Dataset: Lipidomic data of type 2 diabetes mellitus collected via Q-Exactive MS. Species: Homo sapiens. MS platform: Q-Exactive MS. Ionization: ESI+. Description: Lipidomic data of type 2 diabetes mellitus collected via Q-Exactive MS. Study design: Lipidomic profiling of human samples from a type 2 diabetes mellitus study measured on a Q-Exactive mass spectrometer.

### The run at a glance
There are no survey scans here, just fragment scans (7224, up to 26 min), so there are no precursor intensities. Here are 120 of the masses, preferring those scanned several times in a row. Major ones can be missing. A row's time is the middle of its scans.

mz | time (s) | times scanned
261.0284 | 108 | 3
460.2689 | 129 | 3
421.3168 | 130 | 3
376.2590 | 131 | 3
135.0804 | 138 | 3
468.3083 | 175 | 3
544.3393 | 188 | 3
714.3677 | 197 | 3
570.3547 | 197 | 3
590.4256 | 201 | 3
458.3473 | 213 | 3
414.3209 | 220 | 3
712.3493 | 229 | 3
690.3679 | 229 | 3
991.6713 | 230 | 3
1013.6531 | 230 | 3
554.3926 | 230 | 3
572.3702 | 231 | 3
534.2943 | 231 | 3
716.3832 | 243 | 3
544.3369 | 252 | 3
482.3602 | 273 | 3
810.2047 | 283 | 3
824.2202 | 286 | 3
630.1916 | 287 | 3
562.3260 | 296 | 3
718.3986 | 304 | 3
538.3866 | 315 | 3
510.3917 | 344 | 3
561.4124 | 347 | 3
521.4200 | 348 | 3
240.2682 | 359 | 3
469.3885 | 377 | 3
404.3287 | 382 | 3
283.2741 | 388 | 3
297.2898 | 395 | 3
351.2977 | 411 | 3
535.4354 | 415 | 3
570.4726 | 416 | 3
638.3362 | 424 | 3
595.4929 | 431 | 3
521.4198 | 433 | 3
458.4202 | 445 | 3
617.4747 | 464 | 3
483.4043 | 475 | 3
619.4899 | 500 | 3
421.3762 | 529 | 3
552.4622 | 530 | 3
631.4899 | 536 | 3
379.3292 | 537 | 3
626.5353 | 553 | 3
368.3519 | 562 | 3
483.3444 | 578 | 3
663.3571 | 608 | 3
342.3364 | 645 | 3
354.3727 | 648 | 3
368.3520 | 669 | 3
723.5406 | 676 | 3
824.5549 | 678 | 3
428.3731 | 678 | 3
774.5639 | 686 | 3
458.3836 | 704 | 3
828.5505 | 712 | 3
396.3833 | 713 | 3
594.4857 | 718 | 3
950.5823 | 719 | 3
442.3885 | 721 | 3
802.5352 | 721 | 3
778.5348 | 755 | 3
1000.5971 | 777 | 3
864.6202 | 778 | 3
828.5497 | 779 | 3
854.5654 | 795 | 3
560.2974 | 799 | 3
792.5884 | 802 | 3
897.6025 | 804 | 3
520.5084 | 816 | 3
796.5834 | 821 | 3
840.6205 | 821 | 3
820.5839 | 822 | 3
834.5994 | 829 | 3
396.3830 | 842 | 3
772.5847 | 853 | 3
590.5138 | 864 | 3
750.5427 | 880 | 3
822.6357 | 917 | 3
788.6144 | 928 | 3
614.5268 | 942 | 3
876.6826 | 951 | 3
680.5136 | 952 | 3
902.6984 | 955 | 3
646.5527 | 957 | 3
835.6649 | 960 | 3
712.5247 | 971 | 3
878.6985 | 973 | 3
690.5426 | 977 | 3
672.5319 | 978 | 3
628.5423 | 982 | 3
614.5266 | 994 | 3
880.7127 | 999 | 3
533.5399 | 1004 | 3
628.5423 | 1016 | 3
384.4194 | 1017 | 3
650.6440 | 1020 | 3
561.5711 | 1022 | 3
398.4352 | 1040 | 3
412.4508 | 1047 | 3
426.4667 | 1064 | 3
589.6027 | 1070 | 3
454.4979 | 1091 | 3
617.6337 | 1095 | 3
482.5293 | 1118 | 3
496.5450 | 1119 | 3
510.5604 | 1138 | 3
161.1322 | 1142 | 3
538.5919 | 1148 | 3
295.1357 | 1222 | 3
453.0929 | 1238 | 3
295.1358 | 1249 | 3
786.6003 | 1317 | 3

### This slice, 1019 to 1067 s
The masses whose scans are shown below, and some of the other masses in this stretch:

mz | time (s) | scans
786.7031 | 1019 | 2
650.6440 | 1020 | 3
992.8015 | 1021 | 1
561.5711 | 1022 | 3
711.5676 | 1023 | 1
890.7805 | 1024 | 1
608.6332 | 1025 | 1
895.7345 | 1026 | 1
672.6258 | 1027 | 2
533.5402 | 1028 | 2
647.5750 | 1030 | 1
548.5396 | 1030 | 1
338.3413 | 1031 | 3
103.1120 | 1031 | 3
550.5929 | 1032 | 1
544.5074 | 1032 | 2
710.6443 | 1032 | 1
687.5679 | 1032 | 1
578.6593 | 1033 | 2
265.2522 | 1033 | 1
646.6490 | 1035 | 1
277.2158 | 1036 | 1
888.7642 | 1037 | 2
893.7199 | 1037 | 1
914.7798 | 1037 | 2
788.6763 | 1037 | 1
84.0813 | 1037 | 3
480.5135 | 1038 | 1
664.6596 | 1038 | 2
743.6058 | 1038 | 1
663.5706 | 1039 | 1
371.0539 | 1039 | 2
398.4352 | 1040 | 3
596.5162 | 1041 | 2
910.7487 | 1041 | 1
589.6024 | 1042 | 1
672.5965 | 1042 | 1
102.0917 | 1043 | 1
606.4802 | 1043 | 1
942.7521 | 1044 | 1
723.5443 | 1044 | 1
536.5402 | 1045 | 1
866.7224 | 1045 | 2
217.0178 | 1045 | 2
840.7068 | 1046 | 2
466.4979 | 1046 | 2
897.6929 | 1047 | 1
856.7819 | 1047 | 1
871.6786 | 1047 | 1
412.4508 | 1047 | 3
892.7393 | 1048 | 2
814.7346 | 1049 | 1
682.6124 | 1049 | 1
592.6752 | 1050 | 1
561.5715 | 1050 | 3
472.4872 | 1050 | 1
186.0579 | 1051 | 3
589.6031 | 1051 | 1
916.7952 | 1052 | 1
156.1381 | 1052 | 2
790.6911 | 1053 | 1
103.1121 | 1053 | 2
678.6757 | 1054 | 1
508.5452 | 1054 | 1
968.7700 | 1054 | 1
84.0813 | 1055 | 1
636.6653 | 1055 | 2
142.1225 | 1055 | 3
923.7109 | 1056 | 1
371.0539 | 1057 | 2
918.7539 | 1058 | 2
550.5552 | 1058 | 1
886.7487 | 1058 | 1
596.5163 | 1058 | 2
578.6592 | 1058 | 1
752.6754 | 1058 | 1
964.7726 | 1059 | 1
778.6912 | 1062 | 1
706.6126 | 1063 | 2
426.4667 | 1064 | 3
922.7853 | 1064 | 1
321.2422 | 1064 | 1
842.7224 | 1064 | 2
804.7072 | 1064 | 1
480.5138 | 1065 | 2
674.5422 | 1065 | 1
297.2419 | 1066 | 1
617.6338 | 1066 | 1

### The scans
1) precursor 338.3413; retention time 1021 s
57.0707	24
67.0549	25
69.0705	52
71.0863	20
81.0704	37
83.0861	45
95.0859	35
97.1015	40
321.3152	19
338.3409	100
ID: Mass differences fit NH3 to 321.3152. Fragments: 97.1015 C7H13+, 83.0861 C6H11+, 69.0705 C5H9+. Tentatively the lipid FA 22:1 amide (C22H43NO, [M+H]+). (p = 0.58)

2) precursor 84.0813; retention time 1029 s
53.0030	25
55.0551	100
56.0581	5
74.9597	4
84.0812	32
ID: Best ion formula, uncertain: C5H10N+. (p = 0.85)

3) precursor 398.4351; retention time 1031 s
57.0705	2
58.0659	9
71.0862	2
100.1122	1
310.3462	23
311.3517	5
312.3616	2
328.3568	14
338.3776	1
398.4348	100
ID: The ion is C26H56NO+.

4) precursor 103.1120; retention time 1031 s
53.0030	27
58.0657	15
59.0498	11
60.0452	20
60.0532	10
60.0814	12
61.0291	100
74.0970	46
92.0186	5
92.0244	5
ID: Small ions: 74.0970 C4H12N+, 60.0814 C3H10N+, 59.0498 C3H7O+, 58.0657 C3H8N+. No formula scored well. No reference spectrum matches.

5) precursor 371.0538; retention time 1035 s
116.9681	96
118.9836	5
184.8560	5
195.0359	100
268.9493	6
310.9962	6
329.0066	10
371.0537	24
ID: Reads as metal adduct ion. (p = 0.78)

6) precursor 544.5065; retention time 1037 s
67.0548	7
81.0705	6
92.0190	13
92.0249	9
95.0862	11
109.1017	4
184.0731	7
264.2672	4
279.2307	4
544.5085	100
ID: Small ions: 109.1017 C8H13+, 95.0862 C7H11+, 92.0249 C4H2N3+, 81.0705 C6H9+, 67.0548 C5H7+. No formula scored well. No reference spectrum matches.

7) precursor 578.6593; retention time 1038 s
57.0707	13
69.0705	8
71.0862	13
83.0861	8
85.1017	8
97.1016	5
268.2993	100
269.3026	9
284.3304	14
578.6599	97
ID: Assigned ions: 85.1017 C6H13+, 71.0862 C5H11+, 57.0707 C4H9+. Best ion formula, uncertain: C40H84N+.

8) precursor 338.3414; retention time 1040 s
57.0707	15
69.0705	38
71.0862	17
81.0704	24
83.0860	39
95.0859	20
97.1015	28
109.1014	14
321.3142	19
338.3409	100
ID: Assigned product ions: 97.1015 C7H13+, 95.0859 C7H11+, 83.0860 C6H11+, 81.0704 C6H9+, 71.0862 C5H11+, 69.0705 C5H9+. Tentatively the lipid FA 22:1 amide (C22H43NO, [M+H]+). (p = 0.58)

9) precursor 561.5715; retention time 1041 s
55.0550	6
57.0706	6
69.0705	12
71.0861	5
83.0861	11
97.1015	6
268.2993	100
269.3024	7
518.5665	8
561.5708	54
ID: Best ion formula, uncertain: C37H73N2O+.

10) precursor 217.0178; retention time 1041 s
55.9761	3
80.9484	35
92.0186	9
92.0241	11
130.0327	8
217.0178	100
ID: Reads as inorganic or metal-containing ion. A better scan would help confirm this. (p = 0.78)

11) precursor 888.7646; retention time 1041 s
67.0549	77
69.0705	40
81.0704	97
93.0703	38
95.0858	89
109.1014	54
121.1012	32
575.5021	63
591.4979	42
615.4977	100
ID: The ion is C55H102NO7+. (p = 0.92) Class: Glycerolipids.

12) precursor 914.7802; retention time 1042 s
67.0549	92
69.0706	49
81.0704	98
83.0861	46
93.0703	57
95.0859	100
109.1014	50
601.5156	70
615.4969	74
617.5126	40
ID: Peaks explained: 95.0859 C7H11+, 93.0703 C7H9+, 81.0704 C6H9+, 67.0549 C5H7+. Best ion formula, uncertain: C57H104NO7+.

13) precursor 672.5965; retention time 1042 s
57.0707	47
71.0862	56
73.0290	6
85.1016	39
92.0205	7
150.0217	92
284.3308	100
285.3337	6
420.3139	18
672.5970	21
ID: Small ions: 85.1016 C6H13+, 73.0290 C3H5O2+, 71.0862 C5H11+. No formula scored well. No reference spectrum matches.

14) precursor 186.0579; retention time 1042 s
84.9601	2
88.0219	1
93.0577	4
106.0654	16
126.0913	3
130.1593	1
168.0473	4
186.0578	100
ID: Mass differences fit H2O to 168.0473. Best ion formula, uncertain: C8H12NO2S+. (p = 0.62)

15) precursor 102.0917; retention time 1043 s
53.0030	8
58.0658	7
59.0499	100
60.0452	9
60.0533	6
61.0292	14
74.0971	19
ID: Mass differences fit CO to 74.0971. Fragments: 74.0971 C4H12N+, 60.0452 C2H6NO+, 59.0499 C3H7O+, 58.0658 C3H8N+. Best ion formula, uncertain: C5H12NO+. (p = 0.90)

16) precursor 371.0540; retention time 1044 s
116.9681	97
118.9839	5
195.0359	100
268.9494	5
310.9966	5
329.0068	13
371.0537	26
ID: Reads as metal adduct ion. (p = 0.78)

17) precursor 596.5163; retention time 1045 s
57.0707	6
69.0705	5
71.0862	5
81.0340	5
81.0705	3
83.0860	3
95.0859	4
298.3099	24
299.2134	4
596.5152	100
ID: Small ions: 95.0859 C7H11+, 83.0860 C6H11+, 81.0340 C5H5O+, 71.0862 C5H11+, 69.0705 C5H9+. No formula scored well. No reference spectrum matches.

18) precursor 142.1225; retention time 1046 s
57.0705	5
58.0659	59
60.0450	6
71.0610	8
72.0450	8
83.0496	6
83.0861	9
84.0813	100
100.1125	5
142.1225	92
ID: Likely formula C8H15NO ([M+H]+, ion C8H16NO+). (p = 0.72)

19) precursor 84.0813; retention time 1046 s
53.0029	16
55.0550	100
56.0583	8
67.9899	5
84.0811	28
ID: Best ion formula, uncertain: C5H10N+. (p = 0.85)

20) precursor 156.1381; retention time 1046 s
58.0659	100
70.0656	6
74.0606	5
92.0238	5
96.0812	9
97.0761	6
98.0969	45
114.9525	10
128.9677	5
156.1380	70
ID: Fragments: 98.0969 C6H12N+, 96.0812 C6H10N+, 74.0606 C3H8NO+, 70.0656 C4H8N+, 58.0659 C3H8N+. [M+H]+ of C9H17NO; best candidate, uncertain: Triacetonamine, CC1(C)CC(=O)CC(C)(C)N1. (p = 0.65).
Candidates for C9H17NO [M+H]+, with the chance of each: Triacetonamine, CC1(C)CC(=O)CC(C)(C)N1, p=65%; something else, p=35%

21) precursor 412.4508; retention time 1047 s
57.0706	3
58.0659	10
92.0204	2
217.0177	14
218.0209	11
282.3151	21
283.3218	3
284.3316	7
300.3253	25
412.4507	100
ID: Fragment formulas: 284.3316 C19H42N+, 58.0659 C3H8N+, 57.0706 C4H9+. Likely formula C27H58NO ([M]+, ion C27H58NO+).

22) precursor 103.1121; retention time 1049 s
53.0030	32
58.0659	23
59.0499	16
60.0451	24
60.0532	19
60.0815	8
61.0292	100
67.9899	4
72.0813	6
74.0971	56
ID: Small ions: 74.0971 C4H12N+, 72.0813 C4H10N+. No formula scored well. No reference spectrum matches.

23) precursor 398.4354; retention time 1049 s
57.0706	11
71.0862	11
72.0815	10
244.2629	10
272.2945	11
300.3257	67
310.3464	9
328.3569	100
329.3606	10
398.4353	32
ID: Likely formula C26H55NO ([M+H]+, ion C26H56NO+).

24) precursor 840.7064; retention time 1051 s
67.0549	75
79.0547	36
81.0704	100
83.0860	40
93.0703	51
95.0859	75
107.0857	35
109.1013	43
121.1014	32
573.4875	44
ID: Best ion formula, uncertain: C53H94NO6+.

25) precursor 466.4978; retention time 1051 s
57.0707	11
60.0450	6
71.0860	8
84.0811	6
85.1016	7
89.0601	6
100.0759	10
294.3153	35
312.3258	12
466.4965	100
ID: Likely formula C31H63NO ([M+H]+, ion C31H64NO+). (p = 0.82).
Candidates for C31H63NO [M+H]+, with the chance of each: hentriacontanamide, CCCCCCCCCCCCCCCCCCCCCCCCCCCCCCC(N)=O, p=7%; 3-(octacos-1-enylamino)propan-1-ol, CCCCCCCCCCCCCCCCCCCCCCCCCCC=CNCCCO, p=4%; something else, p=89%

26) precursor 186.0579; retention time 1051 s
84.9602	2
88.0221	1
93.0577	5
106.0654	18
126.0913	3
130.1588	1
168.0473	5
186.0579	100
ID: Mass differences fit H2O to 168.0473. Best ion formula, uncertain: C8H12NO2S+. (p = 0.62)

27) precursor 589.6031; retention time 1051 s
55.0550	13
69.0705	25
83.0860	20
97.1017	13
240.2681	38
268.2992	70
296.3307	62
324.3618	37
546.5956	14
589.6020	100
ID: Small ions: 97.1017 C7H13+, 83.0860 C6H11+, 69.0705 C5H9+. No formula scored well. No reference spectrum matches.

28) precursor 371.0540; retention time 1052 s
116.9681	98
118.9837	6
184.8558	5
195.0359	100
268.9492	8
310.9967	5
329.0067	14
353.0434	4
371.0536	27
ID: Reads as metal adduct ion. (p = 0.78)

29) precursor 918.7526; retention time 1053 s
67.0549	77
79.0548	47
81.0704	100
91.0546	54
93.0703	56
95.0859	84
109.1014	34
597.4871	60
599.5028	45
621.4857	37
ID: Assigned ions: 95.0859 C7H11+, 81.0704 C6H9+, 67.0549 C5H7+. [M+NH4]+ of TG 56:9, C59H96O6 (rule-based lipid annotation).

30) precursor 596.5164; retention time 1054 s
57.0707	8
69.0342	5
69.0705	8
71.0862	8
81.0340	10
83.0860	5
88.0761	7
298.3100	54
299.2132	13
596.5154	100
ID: Small ions: 88.0761 C4H10NO+, 83.0860 C6H11+, 81.0340 C5H5O+, 71.0862 C5H11+, 69.0705 C5H9+. No formula scored well. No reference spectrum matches.

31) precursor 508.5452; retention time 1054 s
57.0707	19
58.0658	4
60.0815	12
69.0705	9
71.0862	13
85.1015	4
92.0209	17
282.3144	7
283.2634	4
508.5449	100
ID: Best ion formula, uncertain: C34H70NO+. (p = 0.86)

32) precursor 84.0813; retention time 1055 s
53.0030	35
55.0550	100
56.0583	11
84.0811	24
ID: Best ion formula, uncertain: C5H10N+. (p = 0.85)

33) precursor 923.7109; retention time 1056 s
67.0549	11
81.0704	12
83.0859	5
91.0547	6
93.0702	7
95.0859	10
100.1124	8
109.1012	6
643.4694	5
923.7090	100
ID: Appears at about the same time as scan 29, and together they fit one molecule, C59H96O6, as [M+NH4]+ there and [M+Na]+ here. So this ion is probably C59H96NaO6+.

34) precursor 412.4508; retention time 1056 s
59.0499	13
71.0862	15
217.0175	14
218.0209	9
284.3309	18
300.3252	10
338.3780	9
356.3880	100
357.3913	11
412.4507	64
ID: Assigned product ions: 284.3309 C19H42N+, 71.0862 C5H11+, 59.0499 C3H7O+. The ion is C27H58NO+.

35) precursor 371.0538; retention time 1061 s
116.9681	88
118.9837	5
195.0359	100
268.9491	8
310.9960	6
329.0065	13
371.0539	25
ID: Reads as metal adduct ion. (p = 0.78)

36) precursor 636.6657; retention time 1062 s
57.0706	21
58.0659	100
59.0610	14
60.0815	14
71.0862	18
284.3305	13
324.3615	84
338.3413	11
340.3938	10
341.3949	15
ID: Small ions: 71.0862 C5H11+. No formula scored well. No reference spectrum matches.

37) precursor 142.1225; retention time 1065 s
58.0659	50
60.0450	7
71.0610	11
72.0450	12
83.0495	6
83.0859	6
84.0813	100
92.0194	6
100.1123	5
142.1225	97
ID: Fragments: 84.0813 C5H10N+, 83.0859 C6H11+, 83.0495 C5H7O+, 72.0450 C3H6NO+, 60.0450 C2H6NO+, 58.0659 C3H8N+. Likely formula C8H15NO ([M+H]+, ion C8H16NO+). (p = 0.71)

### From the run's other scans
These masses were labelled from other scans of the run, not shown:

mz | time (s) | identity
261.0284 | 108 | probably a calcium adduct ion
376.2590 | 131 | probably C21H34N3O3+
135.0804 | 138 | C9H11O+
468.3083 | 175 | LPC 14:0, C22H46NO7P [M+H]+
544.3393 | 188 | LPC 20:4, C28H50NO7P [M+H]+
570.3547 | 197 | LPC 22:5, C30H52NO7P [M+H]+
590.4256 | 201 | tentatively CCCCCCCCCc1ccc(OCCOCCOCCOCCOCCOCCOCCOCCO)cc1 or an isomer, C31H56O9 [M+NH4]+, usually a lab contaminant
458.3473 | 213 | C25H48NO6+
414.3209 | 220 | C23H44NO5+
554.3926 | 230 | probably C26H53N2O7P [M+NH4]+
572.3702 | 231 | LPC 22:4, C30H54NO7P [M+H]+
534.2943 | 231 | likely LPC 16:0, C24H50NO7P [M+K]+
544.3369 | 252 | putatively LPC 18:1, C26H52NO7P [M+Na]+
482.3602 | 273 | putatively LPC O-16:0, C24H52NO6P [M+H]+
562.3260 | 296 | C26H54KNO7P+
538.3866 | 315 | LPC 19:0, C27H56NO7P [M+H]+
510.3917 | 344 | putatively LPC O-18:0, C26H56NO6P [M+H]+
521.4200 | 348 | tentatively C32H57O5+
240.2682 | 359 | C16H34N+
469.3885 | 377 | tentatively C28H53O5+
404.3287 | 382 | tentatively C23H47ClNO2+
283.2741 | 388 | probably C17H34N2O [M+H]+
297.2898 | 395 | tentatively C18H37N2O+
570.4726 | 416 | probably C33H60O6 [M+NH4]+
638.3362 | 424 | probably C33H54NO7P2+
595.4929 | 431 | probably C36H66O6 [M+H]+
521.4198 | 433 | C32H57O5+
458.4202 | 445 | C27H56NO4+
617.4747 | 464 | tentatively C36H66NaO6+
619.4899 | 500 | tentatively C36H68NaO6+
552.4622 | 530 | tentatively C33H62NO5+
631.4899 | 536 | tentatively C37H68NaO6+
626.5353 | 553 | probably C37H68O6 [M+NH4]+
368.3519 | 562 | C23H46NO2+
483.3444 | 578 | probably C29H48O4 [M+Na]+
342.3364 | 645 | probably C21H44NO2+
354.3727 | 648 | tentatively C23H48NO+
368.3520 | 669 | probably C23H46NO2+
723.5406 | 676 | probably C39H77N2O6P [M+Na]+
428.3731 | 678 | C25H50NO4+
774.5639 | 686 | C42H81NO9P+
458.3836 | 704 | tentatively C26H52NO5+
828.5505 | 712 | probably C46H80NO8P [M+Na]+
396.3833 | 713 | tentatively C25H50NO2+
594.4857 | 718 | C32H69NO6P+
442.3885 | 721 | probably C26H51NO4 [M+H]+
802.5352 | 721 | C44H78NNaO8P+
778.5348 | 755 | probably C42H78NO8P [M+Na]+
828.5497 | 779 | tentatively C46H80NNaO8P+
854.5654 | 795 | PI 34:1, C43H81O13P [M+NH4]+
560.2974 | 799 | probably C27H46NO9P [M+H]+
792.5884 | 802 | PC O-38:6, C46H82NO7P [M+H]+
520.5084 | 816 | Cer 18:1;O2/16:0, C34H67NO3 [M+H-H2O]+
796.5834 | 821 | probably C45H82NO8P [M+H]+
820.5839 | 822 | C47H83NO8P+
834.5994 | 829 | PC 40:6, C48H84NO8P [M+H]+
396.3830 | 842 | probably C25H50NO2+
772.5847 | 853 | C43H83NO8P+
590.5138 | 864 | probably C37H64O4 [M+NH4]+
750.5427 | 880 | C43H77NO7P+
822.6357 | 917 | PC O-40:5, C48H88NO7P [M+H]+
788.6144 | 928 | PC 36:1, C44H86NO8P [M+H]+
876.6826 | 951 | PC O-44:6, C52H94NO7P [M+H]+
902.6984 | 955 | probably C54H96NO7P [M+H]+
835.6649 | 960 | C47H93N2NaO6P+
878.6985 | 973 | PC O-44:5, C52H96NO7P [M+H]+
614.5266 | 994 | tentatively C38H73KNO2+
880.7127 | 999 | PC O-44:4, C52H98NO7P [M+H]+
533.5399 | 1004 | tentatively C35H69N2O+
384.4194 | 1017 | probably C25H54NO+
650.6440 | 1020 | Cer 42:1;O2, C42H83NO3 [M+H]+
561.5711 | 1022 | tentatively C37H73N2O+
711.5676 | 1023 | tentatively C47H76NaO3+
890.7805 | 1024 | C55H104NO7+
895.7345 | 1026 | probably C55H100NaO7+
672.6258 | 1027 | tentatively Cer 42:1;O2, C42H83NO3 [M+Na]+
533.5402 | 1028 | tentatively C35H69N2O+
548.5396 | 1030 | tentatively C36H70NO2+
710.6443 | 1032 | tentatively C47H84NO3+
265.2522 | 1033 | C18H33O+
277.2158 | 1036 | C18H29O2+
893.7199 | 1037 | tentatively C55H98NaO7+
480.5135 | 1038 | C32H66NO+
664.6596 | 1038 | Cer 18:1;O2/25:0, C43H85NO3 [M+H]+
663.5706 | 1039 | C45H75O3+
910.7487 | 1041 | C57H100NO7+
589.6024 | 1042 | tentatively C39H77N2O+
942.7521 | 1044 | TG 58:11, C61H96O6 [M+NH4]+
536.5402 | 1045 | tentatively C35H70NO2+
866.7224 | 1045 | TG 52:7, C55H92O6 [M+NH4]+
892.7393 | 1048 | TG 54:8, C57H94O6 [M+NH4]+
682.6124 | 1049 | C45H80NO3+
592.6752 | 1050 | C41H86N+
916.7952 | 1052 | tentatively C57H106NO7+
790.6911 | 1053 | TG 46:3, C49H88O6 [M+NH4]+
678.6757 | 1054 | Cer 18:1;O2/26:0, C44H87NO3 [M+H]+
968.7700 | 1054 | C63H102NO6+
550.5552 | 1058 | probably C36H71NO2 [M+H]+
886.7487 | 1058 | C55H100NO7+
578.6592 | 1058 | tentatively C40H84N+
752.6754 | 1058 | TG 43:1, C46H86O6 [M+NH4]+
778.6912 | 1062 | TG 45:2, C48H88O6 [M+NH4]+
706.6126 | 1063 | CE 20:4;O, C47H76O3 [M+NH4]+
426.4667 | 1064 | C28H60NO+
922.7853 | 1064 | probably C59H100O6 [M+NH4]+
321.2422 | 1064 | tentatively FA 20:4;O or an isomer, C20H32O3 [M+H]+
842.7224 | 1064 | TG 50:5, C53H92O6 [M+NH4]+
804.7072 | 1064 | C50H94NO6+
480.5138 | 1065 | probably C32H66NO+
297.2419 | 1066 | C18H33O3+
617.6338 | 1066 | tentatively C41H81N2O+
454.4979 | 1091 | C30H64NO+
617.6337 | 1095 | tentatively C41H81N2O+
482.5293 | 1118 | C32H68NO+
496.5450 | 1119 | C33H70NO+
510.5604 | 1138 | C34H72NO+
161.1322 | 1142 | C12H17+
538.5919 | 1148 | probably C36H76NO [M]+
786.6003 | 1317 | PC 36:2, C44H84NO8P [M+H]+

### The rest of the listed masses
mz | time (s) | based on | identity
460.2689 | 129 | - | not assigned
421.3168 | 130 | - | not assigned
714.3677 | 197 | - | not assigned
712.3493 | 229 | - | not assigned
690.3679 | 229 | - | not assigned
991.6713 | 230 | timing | probably [2M+H]+ of the molecule that gives 534.2943 (likely LPC 16:0)
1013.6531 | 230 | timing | probably [2M+Na]+ of the molecule that gives 534.2943 (likely LPC 16:0)
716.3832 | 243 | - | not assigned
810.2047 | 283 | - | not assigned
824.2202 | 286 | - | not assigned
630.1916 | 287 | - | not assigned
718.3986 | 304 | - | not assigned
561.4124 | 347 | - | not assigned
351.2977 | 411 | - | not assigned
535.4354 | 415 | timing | probably [M+H-H2O]+ of the molecule that gives 570.4726 (C33H60O6)
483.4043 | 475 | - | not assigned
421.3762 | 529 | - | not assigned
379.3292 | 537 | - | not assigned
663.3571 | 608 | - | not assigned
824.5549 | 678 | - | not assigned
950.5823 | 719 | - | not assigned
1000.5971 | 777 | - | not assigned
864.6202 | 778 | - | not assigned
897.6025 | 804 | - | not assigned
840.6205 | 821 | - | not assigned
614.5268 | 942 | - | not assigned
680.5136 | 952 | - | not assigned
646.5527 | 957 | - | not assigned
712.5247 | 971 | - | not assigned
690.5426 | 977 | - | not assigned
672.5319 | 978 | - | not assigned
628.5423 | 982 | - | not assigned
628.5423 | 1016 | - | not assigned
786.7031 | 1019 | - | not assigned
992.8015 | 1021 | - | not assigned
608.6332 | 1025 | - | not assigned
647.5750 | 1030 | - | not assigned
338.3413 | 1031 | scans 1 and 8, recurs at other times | tentatively FA 22:1 amide, C22H43NO [M+H]+, usually a lab contaminant (perhaps background, or a peak's tail)
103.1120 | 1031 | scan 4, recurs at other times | not assigned (perhaps background, or a peak's tail)
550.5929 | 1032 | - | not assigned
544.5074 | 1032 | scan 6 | not assigned
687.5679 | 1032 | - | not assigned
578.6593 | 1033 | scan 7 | tentatively C40H84N+
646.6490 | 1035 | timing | probably [M+H-H2O]+ of the molecule that gives 664.6596 (Cer 18:1;O2/25:0)
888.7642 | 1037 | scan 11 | C55H102NO7+
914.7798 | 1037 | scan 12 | tentatively C57H104NO7+
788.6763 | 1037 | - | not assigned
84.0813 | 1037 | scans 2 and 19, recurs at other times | tentatively C5H10N+ (perhaps background, or a peak's tail)
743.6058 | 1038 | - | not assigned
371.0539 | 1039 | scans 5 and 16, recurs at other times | probably a metal adduct ion (perhaps background, or a peak's tail)
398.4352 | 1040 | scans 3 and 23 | probably C26H55NO [M+H]+
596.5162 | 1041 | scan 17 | not assigned
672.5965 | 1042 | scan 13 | not assigned
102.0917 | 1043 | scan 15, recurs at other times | tentatively C5H12NO+ (perhaps background, or a peak's tail)
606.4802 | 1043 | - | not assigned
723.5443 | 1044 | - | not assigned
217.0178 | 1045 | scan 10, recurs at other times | probably an inorganic or metal-containing ion (perhaps background, or a peak's tail)
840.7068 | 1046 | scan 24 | tentatively C53H94NO6+
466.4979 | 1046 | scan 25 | probably C31H63NO [M+H]+
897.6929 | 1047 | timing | probably [M+Na]+ of the molecule that gives 892.7393 (TG 54:8)
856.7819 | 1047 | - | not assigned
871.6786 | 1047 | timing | probably [M+Na]+ of the molecule that gives 866.7224 (TG 52:7)
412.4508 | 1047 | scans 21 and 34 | probably C27H58NO [M]+
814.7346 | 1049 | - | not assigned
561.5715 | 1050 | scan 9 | tentatively C37H73N2O+
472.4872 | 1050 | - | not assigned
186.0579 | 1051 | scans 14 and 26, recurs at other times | tentatively C8H12NO2S+ (perhaps background, or a peak's tail)
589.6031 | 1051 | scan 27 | not assigned
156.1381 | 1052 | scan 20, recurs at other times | tentatively Triacetonamine, C9H17NO [M+H]+, usually a lab contaminant (perhaps background, or a peak's tail)
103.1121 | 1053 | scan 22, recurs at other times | not assigned (perhaps background, or a peak's tail)
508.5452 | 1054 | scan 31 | tentatively C34H70NO+
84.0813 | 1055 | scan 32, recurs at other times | tentatively C5H10N+ (perhaps background, or a peak's tail)
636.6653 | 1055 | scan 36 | not assigned
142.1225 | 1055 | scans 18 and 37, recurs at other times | probably C8H15NO [M+H]+ (perhaps background, or a peak's tail)
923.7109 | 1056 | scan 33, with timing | probably [M+Na]+ of the molecule that gives 918.7539 (TG 56:9)
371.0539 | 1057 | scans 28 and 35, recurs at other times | probably a metal adduct ion (perhaps background, or a peak's tail)
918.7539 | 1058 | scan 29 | TG 56:9, C59H96O6 [M+NH4]+
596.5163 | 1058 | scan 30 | not assigned
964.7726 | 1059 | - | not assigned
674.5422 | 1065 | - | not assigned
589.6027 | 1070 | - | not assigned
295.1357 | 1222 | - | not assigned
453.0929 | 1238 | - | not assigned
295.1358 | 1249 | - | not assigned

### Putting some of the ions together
- At 231 s, 3 masses probably come from one molecule, likely LPC 16:0 (C24H50NO7P): 534.2943 [M+K]+, 991.6713 [2M+H]+ and 1013.6531 [2M+Na]+.
- At 416 s, 2 masses probably come from one molecule, C33H60O6: 570.4726 [M+NH4]+ and 535.4354 [M+H-H2O]+.
- At 1038 s, 2 masses probably come from one molecule, Cer 18:1;O2/25:0 (C43H85NO3): 664.6596 [M+H]+ and 646.6490 [M+H-H2O]+.
- At 1045 s, 2 masses probably come from one molecule, TG 52:7 (C55H92O6): 866.7224 [M+NH4]+ and 871.6786 [M+Na]+.
- At 1048 s, 2 masses probably come from one molecule, TG 54:8 (C57H94O6): 892.7393 [M+NH4]+ and 897.6929 [M+Na]+.
- At 1058 s, 2 masses probably come from one molecule, TG 56:9 (C59H96O6): 918.7539 [M+NH4]+ and 923.7109 [M+Na]+.